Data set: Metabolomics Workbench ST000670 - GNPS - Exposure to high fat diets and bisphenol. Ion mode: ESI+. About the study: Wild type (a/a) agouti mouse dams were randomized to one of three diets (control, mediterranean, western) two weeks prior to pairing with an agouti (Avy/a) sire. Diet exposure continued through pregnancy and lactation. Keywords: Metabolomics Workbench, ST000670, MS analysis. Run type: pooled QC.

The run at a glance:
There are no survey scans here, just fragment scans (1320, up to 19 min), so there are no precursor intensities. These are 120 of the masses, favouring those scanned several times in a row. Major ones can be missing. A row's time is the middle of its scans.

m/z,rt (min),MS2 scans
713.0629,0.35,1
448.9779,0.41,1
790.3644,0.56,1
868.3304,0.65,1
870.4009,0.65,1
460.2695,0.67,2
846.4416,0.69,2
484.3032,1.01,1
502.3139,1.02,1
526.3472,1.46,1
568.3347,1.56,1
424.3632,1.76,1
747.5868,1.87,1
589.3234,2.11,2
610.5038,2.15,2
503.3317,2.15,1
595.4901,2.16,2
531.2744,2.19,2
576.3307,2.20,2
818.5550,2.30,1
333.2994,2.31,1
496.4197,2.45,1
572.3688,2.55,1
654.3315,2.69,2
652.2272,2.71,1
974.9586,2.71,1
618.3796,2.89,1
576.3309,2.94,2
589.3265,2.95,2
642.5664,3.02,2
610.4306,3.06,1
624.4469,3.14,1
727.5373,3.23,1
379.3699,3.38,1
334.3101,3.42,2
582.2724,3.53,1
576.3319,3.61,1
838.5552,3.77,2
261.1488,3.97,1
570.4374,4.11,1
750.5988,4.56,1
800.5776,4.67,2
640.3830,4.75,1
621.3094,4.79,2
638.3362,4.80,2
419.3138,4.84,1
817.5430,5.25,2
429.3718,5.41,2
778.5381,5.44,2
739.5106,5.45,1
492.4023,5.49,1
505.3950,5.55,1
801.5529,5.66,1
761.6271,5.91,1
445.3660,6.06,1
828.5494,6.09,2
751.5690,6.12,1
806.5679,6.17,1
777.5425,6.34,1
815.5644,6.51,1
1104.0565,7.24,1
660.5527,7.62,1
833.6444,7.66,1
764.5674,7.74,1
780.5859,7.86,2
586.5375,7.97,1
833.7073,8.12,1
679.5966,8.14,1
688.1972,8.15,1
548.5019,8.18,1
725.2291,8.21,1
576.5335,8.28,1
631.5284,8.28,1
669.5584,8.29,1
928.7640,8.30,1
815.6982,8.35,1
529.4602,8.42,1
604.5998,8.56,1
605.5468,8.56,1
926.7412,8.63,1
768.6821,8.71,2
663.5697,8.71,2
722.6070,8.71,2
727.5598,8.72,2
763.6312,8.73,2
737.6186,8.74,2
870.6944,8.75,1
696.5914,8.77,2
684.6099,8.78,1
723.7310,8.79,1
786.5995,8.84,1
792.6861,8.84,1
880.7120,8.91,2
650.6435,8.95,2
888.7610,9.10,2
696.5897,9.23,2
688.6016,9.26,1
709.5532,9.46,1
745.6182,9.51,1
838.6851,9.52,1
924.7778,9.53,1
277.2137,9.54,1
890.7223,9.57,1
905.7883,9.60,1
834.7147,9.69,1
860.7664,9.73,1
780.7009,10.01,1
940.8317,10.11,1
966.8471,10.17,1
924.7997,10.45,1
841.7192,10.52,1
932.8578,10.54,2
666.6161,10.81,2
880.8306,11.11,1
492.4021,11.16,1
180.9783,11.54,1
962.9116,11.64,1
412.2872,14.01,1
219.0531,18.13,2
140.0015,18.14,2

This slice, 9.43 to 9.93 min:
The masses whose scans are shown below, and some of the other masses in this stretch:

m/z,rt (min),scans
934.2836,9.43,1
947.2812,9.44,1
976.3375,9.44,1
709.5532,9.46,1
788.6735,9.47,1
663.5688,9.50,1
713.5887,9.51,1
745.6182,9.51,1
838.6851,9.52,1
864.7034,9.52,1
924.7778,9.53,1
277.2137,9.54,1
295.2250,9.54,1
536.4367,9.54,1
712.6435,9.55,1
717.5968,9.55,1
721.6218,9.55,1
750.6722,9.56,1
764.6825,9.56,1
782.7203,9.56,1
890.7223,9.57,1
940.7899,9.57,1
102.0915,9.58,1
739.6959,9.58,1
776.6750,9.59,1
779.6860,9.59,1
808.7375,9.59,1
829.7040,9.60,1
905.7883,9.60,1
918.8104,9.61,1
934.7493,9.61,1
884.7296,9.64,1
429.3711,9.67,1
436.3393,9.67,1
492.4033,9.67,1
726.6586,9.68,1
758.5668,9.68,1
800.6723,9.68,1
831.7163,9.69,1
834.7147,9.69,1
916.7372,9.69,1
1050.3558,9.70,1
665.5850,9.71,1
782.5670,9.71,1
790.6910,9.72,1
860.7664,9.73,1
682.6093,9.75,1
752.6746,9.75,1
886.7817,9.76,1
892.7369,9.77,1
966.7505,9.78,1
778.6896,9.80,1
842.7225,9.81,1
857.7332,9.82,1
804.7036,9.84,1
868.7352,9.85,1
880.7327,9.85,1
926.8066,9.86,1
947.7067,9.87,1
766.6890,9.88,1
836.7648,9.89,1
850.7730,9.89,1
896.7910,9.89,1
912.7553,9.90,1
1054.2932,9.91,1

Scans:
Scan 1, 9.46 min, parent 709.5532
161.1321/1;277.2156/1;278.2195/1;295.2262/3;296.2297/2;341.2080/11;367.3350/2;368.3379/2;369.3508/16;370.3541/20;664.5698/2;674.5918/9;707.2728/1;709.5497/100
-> Best ion formula, uncertain: C47H74NaO3+. Another ion of the same compound would help confirm this.

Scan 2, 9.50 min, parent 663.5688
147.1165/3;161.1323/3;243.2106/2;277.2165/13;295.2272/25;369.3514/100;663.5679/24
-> Ion C45H75O3+, likely [M+H]+ of C45H74O3; structure open.
Fragment ions:
  663.5679 = C45H75O3+ precursor
  369.3514 = C27H45+
  295.2272 = C18H31O3+
  277.2165 = C18H29O2+
Candidates for C45H74O3 [M+H]+, with the chance of each:
  14% CCCCCc1oc(CCCCCCC(=O)OC2CCC3(C)C(=CCC4C3CCC3(C)C(C(C)CCCC(C)C)CCC43)C2)c(C)c1C
  86% not listed

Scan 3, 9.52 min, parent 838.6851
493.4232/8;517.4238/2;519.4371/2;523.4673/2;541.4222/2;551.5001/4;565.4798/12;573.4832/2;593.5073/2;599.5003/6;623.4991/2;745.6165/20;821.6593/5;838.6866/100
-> Level 3: TG 50:7 | C53H88O6 | [M+NH4]+.
Fragment ions:
  838.6866 = C53H92NO6+ precursor
  745.6165 = C50H81O4+
  565.4798 = C35H65O5+
  517.4238 = C33H57O4+
  493.4232 = C31H57O4+

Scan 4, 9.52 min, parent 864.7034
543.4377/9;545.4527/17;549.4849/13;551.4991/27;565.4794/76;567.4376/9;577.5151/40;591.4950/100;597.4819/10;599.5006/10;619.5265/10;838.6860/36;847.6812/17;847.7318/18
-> Best ion formula, uncertain: C55H94NO6+. A better scan would help confirm this.

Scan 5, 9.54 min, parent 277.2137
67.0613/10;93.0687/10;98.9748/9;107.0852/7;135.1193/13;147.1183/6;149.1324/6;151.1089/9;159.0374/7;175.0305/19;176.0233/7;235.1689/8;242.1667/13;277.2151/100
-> Best ion formula, uncertain: C18H29O2+. This spectrum alone may not be enough to confirm it.

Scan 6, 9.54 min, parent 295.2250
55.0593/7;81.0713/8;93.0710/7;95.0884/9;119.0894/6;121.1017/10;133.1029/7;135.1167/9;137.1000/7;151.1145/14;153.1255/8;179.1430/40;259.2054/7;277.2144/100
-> Best ion formula, uncertain: C18H31O3+. A better scan would help confirm this.

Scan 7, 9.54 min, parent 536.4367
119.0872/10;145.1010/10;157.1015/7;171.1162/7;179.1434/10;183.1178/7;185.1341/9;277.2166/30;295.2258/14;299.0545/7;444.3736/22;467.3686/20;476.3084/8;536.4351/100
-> Small ions: 157.1015 C12H13+, 145.1010 C11H13+. No confident formula. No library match.

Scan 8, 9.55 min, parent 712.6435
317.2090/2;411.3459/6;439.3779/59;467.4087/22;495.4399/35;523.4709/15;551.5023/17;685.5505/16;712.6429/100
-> triacylglycerol; TG 40:0; C43H82O6; [M+NH4]+.
Fragment ions:
  712.6429 = C43H86NO6+ precursor
  551.5023 = C35H67O4+ loss of C8H19NO2
  523.4709 = C33H63O4+ loss of C10H23NO2
  495.4399 = C31H59O4+
  467.4087 = C29H55O4+
  439.3779 = C27H51O4+
  411.3459 = C25H47O4+

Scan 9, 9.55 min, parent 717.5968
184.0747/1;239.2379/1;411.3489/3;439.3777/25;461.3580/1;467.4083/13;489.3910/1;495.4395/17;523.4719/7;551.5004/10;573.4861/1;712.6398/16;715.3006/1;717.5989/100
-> Comes out with scan 8, and together they fit one molecule, C43H82O6, as [M+NH4]+ there and [M+Na]+ here. That would make the ion C43H82NaO6+.
Fragment ions:
  717.5989 = C43H82NaO6+ precursor
  551.5004 = C33H68NaO4+ loss of C10H14O2
  461.3580 = C27H50NaO4+
  411.3489 = C25H47O4+

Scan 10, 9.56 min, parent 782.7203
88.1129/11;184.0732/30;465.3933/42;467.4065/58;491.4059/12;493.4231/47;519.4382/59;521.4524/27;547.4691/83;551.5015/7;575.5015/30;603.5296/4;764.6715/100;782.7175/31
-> Level 4: C48H96NO6+.
Fragment ions:
  782.7175 = C48H96NO6+ precursor
  551.5015 = C35H67O4+
  88.1129 = C5H14N+

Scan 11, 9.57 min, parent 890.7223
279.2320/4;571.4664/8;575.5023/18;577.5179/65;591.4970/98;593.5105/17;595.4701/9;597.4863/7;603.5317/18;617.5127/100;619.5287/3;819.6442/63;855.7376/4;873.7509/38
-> Best ion formula, uncertain: C57H96NO6+.
Fragment ions:
  617.5127 = C39H69O5+
  603.5317 = C39H71O4+
  597.4863 = C39H65O4+
  595.4701 = C39H63O4+
  591.4970 = C37H67O5+
  577.5179 = C37H69O4+
  575.5023 = C37H67O4+

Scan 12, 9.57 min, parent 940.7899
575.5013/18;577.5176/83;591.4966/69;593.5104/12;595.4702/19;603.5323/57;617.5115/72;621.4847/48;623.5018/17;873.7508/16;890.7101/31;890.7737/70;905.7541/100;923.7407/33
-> Best ion formula, uncertain: C59H106NO7+. A better scan would help confirm this.
Fragment ions:
  873.7508 = C55H101O7+ loss of C4H5N
  623.5018 = C41H67O4+
  617.5115 = C39H69O5+
  603.5323 = C39H71O4+
  595.4702 = C39H63O4+
  591.4966 = C37H67O5+
  577.5176 = C37H69O4+
  575.5013 = C37H67O4+

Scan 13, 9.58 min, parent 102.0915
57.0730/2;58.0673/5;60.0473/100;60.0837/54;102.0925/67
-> Best ion formula, uncertain: C5H12NO+.

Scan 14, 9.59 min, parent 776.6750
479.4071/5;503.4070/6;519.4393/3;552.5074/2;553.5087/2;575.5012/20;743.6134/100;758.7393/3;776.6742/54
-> Best ion formula, uncertain: C48H90NO6+. Some main peaks are unassigned, so the spectrum may be mixed.

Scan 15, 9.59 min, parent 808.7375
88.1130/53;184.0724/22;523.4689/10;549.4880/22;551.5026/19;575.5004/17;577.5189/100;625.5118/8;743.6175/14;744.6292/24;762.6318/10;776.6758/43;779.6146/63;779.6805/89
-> Best ion formula, uncertain: C50H98NO6+. A better scan would help confirm this.

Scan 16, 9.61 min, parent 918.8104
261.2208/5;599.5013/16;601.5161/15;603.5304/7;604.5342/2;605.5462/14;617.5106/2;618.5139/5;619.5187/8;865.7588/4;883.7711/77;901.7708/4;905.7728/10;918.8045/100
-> No confident formula. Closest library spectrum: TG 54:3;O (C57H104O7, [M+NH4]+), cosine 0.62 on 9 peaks; too weak to name it.

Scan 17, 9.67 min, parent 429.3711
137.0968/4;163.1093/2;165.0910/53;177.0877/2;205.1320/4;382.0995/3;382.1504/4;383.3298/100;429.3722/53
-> Best ion formula, uncertain: C29H49O2+. A better scan would help confirm this.
Fragment ions:
  429.3722 = C29H49O2+ precursor
  383.3298 = C27H43O+ loss of C2H6O
  165.0910 = C10H13O2+
  137.0968 = C9H13O+

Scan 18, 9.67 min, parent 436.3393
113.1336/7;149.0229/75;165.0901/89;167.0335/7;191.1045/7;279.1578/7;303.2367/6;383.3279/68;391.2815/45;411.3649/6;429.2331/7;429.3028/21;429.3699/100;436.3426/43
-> The ion is C26H46NO4+. A better scan would help confirm this.

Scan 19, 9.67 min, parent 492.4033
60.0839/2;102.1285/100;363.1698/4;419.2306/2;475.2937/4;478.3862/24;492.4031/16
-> Best ion formula, uncertain: C30H54NO4+. A better scan would help confirm this.
Fragment ions:
  492.4031 = C30H54NO4+ precursor
  102.1285 = C6H16N+

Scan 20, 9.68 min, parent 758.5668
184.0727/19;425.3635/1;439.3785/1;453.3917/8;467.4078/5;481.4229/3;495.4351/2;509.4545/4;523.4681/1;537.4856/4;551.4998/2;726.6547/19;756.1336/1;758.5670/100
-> Level 3: PC 34:2 | C42H80NO8P | [M+H]+.
Fragment ions:
  758.5670 = C42H81NO8P+ precursor
  537.4856 = C34H65O4+
  509.4545 = C32H61O4+
  481.4229 = C30H57O4+
  467.4078 = C29H55O4+
  453.3917 = C28H53O4+
  439.3785 = C27H51O4+
  184.0727 = C5H15NO4P+

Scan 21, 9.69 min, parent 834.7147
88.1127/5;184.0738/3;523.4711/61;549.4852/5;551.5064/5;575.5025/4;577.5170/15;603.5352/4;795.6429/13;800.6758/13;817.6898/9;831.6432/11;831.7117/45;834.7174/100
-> Neutral losses: NH3 to 817.6898. Small ions: 88.1127 C5H14N+. No confident formula. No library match.

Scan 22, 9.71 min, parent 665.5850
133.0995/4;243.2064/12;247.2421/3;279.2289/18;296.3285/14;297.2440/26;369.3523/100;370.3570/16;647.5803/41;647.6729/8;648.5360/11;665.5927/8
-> Tentatively the lipid CE 18:2;O (C45H76O3, [M+H]+). Another ion of the same compound would help confirm this.
Fragment ions:
  665.5927 = C45H77O3+ precursor
  647.5803 = C45H75O2+ loss of H2O
  369.3523 = C27H45+
  297.2440 = C18H33O3+

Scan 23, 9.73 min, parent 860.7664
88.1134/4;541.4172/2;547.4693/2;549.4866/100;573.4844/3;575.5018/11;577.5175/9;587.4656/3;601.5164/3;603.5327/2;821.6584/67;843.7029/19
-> Ion C54H102NO6+, likely [M+NH4]+ of C54H98O6; structure open. Class: Glycerolipids. A better scan would help confirm this.
Fragment ions:
  577.5175 = C37H69O4+
  575.5018 = C37H67O4+
  549.4866 = C35H65O4+

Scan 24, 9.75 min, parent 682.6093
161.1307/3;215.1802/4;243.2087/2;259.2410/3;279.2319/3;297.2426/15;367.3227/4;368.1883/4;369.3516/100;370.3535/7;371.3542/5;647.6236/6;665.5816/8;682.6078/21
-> Comes out with scan 22, and together they fit one molecule, C45H76O3, as [M+H]+ there and [M+NH4]+ here. Lipid CE 18:2;O (C45H76O3, [M+NH4]+); chains and positions are not fixed.
Fragment ions:
  682.6078 = C45H80NO3+ precursor
  369.3516 = C27H45+
  367.3227 = C23H43O3+
  297.2426 = C18H33O3+

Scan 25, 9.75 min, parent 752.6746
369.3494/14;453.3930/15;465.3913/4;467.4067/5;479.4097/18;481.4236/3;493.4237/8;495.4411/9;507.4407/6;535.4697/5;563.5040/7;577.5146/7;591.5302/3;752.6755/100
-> The ion is C46H90NO6+. Class: Glycerolipids.
Fragment ions:
  752.6755 = C46H90NO6+ precursor
  563.5040 = C36H67O4+ loss of C10H23NO2
  535.4697 = C34H63O4+
  507.4407 = C32H59O4+
  495.4411 = C31H59O4+
  493.4237 = C31H57O4+
  481.4236 = C30H57O4+
  479.4097 = C30H55O4+
  453.3930 = C28H53O4+

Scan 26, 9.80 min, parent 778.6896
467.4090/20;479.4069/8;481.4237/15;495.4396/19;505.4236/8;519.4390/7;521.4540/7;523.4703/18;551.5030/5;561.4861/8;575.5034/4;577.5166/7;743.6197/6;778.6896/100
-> triacylglycerol; TG 45:2; C48H88O6; [M+NH4]+. Sum composition; the individual chains are not resolved.
Fragment ions:
  778.6896 = C48H92NO6+ precursor
  577.5166 = C37H69O4+
  575.5034 = C37H67O4+
  561.4861 = C36H65O4+
  551.5030 = C35H67O4+
  523.4703 = C33H63O4+
  521.4540 = C33H61O4+
  519.4390 = C33H59O4+
  505.4236 = C32H57O4+
  495.4396 = C31H59O4+
  481.4237 = C30H57O4+
  467.4090 = C29H55O4+

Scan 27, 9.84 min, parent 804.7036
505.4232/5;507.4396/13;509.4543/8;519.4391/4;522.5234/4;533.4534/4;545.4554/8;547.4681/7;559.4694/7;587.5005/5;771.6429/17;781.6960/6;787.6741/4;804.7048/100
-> Best ion formula, uncertain: C50H94NO6+.
Fragment ions:
  804.7048 = C50H94NO6+ precursor
  587.5005 = C38H67O4+
  559.4694 = C36H63O4+
  545.4554 = C35H61O4+
  522.5234 = C34H68NO2+
  519.4391 = C33H59O4+
  509.4543 = C32H61O4+
  507.4396 = C32H59O4+
  505.4232 = C32H57O4+

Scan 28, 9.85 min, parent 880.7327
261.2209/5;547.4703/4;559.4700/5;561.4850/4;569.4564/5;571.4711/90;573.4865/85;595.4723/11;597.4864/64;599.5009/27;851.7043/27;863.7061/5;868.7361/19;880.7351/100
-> The ion is C56H98NO6+.
Fragment ions:
  880.7351 = C56H98NO6+ precursor
  851.7043 = C54H93NO6+•
  599.5009 = C39H67O4+
  597.4864 = C39H65O4+
  595.4723 = C39H63O4+
  573.4865 = C37H65O4+
  571.4711 = C37H63O4+
  569.4564 = C37H61O4+
  561.4850 = C36H65O4+
  559.4700 = C36H63O4+
  547.4703 = C35H63O4+
  261.2209 = C18H29O+

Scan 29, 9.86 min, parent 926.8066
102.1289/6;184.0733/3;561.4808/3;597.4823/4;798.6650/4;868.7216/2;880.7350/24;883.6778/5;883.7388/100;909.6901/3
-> Best ion formula, uncertain: C59H106NO6+. The selected precursor is its M+2 isotope peak.

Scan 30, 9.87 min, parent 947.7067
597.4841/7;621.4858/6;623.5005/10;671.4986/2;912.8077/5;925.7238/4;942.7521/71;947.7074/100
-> Best ion formula, uncertain: C61H96NaO6+.

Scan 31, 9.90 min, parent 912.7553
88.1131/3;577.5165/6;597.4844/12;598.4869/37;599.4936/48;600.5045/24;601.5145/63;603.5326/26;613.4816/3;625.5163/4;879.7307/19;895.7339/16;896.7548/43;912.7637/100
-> Neutral losses: NH3 to 895.7339. Small ions: 88.1131 C5H14N+. No confident formula. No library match.

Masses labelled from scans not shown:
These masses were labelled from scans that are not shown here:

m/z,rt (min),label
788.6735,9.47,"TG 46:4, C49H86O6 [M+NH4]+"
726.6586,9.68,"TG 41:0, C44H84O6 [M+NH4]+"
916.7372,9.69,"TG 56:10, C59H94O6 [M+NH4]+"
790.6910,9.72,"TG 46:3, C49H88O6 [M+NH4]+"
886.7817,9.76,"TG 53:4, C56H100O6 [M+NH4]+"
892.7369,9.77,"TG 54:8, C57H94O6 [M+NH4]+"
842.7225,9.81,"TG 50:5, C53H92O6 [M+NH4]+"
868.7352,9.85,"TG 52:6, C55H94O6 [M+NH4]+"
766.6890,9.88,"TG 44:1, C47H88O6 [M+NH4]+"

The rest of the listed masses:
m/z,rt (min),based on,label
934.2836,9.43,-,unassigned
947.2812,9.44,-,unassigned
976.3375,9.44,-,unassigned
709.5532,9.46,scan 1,tentatively C47H74NaO3+
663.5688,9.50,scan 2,probably C45H74O3 [M+H]+
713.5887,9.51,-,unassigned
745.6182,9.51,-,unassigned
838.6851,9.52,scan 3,"TG 50:7, C53H88O6 [M+NH4]+"
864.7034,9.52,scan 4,tentatively C55H94NO6+
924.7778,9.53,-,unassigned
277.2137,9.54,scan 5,tentatively C18H29O2+
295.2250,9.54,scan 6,tentatively C18H31O3+
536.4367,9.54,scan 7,unassigned
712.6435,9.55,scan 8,"TG 40:0, C43H82O6 [M+NH4]+"
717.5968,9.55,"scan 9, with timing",probably [M+Na]+ of the molecule that gives 712.6435 (TG 40:0)
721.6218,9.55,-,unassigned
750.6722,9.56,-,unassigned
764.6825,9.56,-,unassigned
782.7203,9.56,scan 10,C48H96NO6+
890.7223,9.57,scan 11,tentatively C57H96NO6+
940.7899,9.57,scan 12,tentatively C59H106NO7+
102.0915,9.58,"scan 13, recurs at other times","tentatively C5H12NO+ (perhaps background, or a peak's tail)"
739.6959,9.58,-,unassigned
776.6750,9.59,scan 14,tentatively C48H90NO6+ (the spectrum may be mixed)
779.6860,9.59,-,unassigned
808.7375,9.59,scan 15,tentatively C50H98NO6+
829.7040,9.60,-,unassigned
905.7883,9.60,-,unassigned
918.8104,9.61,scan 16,unassigned
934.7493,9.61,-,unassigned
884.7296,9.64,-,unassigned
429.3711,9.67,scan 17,tentatively C29H49O2+
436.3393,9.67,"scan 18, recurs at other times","probably C26H46NO4+ (perhaps background, or a peak's tail)"
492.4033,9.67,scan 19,tentatively C30H54NO4+
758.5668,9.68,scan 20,"PC 34:2, C42H80NO8P [M+H]+"
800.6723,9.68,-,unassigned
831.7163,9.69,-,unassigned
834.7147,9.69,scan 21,unassigned
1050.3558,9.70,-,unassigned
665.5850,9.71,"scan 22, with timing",probably [M+H]+ of the molecule that gives 682.6093 (CE 18:2;O)
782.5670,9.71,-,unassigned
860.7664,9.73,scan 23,probably C54H98O6 [M+NH4]+
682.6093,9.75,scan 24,"CE 18:2;O, C45H76O3 [M+NH4]+"
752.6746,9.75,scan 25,C46H90NO6+
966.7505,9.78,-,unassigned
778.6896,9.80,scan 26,"TG 45:2, C48H88O6 [M+NH4]+"
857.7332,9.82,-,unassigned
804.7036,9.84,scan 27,tentatively C50H94NO6+
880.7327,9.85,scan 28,C56H98NO6+
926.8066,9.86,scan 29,perhaps an isotope peak of C59H106NO6+
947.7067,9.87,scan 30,tentatively C61H96NaO6+
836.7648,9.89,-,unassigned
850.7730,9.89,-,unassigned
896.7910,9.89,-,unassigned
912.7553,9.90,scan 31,unassigned
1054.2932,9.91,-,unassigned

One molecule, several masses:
- At 9.55 min, 2 masses probably come from one molecule, TG 40:0 (C43H82O6): 712.6435 [M+NH4]+ and 717.5968 [M+Na]+.
- At 9.75 min, 2 masses probably come from one molecule, CE 18:2;O (C45H76O3): 682.6093 [M+NH4]+ and 665.5850 [M+H]+.